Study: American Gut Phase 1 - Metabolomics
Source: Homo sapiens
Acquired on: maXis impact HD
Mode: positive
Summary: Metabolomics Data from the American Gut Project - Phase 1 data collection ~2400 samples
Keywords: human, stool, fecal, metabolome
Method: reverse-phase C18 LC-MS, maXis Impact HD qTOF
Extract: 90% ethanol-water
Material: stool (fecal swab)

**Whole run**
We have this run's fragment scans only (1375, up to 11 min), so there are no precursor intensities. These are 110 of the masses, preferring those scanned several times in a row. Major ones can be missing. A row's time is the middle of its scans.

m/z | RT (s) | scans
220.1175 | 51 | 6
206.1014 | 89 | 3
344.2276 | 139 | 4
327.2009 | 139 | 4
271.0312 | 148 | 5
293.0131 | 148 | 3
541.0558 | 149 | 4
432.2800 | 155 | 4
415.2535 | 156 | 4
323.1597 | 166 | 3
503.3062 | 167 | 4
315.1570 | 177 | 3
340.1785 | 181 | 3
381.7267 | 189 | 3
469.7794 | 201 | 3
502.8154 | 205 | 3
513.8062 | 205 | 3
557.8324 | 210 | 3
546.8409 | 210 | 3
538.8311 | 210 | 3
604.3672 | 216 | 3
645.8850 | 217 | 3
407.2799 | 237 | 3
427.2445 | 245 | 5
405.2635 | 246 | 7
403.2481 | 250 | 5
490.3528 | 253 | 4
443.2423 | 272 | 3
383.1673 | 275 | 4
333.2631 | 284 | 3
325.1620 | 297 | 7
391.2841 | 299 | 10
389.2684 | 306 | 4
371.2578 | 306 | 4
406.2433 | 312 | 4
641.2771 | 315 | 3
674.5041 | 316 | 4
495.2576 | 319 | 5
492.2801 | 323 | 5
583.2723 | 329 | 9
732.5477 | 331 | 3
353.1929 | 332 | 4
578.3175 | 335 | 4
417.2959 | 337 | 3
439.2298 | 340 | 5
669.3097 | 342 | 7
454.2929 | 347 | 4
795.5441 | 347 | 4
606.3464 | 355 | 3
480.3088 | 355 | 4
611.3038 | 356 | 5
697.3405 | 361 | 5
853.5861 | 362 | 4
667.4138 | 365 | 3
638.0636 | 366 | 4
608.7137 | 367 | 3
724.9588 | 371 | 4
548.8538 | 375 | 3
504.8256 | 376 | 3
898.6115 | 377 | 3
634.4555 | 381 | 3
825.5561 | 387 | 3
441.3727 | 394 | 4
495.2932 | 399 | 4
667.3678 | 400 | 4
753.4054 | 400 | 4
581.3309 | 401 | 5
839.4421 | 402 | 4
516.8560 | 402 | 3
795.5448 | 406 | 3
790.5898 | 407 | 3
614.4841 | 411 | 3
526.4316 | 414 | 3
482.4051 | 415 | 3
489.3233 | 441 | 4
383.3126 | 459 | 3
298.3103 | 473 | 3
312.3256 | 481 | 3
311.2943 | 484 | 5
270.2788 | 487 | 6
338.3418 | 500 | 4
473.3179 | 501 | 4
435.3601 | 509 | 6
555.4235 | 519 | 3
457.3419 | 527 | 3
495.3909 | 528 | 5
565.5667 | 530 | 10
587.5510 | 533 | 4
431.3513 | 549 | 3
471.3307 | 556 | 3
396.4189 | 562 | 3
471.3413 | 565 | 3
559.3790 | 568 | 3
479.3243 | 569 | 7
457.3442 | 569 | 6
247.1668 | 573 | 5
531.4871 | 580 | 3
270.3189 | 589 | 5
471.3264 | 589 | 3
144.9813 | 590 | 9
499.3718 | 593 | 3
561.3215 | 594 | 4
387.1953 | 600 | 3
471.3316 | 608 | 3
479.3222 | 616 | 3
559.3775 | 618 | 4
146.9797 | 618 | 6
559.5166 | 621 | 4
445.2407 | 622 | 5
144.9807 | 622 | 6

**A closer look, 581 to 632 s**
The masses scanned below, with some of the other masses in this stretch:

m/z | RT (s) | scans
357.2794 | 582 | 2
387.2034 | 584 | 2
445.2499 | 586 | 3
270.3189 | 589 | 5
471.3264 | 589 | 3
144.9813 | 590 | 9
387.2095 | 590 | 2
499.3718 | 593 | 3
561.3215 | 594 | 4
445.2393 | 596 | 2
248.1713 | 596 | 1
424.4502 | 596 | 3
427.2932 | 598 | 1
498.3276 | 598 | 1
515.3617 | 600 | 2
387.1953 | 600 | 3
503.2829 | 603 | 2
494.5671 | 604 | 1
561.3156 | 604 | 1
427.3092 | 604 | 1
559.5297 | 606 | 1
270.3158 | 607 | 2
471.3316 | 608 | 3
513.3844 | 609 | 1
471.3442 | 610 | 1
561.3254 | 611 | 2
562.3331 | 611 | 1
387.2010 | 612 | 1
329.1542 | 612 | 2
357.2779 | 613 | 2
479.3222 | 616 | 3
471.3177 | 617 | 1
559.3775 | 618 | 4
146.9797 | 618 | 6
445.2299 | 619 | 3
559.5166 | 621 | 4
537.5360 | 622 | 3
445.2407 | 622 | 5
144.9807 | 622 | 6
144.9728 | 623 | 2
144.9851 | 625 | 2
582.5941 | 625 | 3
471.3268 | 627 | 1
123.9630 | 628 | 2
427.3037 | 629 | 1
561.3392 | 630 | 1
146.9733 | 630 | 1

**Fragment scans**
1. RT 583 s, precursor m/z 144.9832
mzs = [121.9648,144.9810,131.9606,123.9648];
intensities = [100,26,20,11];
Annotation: Ion formula probably C5H2N2NaS+. This scan alone may not settle the call. Much of the strong signal is not assigned to this ion.

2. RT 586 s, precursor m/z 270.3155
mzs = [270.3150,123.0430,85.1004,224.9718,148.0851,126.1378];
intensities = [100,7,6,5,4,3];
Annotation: Composition C18H40N+; not identified further.

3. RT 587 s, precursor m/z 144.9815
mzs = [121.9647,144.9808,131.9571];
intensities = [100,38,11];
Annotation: Reads as inorganic or metal-containing ion.

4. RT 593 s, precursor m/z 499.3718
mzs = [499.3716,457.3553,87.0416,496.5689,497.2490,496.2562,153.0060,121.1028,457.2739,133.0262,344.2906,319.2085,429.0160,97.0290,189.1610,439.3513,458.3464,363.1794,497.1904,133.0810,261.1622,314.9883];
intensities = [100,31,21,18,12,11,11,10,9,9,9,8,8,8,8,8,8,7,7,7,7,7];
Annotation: Neutral losses: C2H4O2 to 439.3513. By mass alone: 97.0290 C5H5O2+.

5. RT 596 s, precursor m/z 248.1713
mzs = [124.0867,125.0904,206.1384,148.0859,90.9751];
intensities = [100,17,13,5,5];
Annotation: Ion formula probably C12H19N6+. What was isolated is the M+1 isotope of that ion.

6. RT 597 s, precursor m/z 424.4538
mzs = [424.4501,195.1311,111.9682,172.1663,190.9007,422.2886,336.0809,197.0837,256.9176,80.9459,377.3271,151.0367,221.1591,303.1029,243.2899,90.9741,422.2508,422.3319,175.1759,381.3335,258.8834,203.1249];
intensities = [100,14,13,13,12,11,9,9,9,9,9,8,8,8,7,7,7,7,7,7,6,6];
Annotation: Ion formula probably C28H58NO+. This scan alone may not settle the call.

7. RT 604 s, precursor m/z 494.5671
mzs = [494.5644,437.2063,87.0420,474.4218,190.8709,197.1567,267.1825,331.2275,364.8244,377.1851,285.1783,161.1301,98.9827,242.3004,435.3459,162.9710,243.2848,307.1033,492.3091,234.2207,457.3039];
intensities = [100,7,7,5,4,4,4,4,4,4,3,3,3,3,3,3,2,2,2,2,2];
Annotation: Ion formula probably C34H72N+. This scan alone may not settle the call.

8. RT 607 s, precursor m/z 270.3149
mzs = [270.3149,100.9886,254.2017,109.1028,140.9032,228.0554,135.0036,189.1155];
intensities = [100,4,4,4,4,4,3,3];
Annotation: Ion formula probably C18H40N+.

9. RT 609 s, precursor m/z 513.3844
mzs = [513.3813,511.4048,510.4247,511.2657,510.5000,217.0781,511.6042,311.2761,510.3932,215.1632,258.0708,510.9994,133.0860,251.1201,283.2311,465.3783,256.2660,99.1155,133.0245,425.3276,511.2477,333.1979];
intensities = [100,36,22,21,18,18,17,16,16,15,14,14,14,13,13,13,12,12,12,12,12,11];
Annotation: Neutral losses: CH4S to 465.3783. By mass alone: 133.0860 C6H13O3+.

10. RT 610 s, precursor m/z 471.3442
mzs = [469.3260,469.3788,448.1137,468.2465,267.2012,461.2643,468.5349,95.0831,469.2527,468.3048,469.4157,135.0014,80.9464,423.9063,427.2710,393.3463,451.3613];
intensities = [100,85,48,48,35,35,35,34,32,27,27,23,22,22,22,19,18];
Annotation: Ion formula probably C30H47O4+. This scan alone may not settle the call.

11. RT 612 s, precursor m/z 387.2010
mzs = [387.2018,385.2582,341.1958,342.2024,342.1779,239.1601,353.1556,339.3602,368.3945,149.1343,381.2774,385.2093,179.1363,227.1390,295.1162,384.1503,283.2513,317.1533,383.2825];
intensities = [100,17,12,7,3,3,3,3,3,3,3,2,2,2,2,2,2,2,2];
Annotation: Neutral losses: CH3NO to 342.1779, CH2O2 to 341.1958.

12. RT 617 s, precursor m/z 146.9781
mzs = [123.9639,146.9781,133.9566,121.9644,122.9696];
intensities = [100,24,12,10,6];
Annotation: Reads as inorganic or metal-containing ion.

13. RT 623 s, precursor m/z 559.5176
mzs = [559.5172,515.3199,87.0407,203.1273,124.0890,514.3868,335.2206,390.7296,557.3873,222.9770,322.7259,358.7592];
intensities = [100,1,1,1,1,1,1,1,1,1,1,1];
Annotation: Ion formula probably C34H68N2NaO2+. Another ion of the same compound would help confirm this.

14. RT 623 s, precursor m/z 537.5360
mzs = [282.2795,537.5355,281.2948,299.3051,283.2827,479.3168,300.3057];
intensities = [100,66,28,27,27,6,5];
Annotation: [M+H]+ of C34H68N2O2; a weak lead is N-[2-(hexadecanoylamino)ethyl]hexadecanamide, CCCCCCCCCCCCCCCC(=O)NCCNC(=O)CCCCCCCCCCCCCCC or something close to it. Likely class: Fatty Acyls. This scan alone may not settle the call.
Annotated peaks:
  281.2948 = C18H37N2+
  282.2795 = C18H36NO+
  299.3051 = C18H39N2O+
  537.5355 = C34H69N2O2+ precursor

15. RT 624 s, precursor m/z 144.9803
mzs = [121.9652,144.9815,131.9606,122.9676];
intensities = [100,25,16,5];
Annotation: Reads as inorganic or metal-containing ion.

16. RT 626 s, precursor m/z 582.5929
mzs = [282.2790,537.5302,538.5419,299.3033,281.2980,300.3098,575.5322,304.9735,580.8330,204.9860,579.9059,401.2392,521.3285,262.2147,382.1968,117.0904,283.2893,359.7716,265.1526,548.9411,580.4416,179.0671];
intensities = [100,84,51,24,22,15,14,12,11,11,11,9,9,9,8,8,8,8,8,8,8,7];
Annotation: Ion formula probably C36H76N3O2+. This scan alone may not settle the call.

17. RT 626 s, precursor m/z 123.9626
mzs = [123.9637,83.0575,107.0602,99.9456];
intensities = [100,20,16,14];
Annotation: Reads as inorganic or metal-containing ion. This scan alone may not settle the call.

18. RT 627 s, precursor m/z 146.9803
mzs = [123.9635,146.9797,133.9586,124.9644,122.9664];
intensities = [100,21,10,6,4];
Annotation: Reads as inorganic or metal-containing ion.

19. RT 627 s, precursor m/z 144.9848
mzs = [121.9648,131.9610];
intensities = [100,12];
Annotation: Reads as inorganic or metal-containing ion. This scan alone may not settle the call.

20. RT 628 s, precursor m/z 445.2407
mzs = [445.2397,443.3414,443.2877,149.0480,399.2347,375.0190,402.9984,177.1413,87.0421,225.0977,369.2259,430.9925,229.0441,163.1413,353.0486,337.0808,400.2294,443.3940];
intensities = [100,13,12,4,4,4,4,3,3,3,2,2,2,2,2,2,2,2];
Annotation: Ion formula probably C27H30FN4O+. This scan alone may not settle the call.

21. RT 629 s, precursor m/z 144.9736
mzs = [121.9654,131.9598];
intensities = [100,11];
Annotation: Reads as inorganic or metal-containing ion.

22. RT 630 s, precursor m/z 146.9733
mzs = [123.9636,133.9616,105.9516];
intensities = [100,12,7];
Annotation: Reads as inorganic or metal-containing ion.

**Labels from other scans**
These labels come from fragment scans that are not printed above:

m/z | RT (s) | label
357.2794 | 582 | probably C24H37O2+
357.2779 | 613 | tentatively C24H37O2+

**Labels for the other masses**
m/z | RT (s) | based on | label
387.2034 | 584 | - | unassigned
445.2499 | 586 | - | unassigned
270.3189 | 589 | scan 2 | probably C18H40N+
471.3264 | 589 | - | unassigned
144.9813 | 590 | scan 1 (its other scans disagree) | tentatively C5H2N2NaS+ (the spectrum may be mixed)
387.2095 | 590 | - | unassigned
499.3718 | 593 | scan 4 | unassigned
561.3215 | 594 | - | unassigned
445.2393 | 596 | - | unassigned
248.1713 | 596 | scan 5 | perhaps an isotope peak of C12H19N6+
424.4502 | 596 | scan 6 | tentatively C28H58NO+
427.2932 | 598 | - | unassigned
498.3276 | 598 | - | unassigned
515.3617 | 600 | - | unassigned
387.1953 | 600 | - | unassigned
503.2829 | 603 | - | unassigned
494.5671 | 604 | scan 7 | tentatively C34H72N+
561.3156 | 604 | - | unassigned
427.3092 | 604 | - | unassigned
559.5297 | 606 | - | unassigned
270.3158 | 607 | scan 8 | tentatively C18H40N+
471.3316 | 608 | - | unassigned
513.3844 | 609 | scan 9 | unassigned
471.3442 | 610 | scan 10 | tentatively C30H47O4+
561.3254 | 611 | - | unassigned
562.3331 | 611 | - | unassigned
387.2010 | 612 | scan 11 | unassigned
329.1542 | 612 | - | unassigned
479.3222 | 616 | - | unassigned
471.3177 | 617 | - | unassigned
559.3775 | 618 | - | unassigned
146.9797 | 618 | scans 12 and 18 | probably an inorganic or metal-containing ion
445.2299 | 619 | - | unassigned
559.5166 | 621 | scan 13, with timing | probably [M+Na]+ of the molecule that gives 537.5360 (tentatively N-[2-(hexadecanoylamino)ethyl]hexadecanamide or an isomer), usually a lab contaminant
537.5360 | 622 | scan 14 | tentatively N-[2-(hexadecanoylamino)ethyl]hexadecanamide or an isomer, C34H68N2O2 [M+H]+, usually a lab contaminant
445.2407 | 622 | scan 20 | tentatively C27H30FN4O+
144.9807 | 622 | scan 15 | probably an inorganic or metal-containing ion
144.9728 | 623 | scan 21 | probably an inorganic or metal-containing ion
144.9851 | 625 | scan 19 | probably an inorganic or metal-containing ion
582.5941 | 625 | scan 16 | tentatively C36H76N3O2+
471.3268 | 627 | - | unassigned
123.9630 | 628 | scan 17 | probably an inorganic or metal-containing ion
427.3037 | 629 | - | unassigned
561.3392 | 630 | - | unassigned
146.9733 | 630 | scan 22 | probably an inorganic or metal-containing ion

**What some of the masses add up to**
- At 622 s, 2 masses probably come from one molecule, tentatively N-[2-(hexadecanoylamino)ethyl]hexadecanamide or an isomer (C34H68N2O2), usually a lab contaminant: 537.5360 [M+H]+ and 559.5166 [M+Na]+.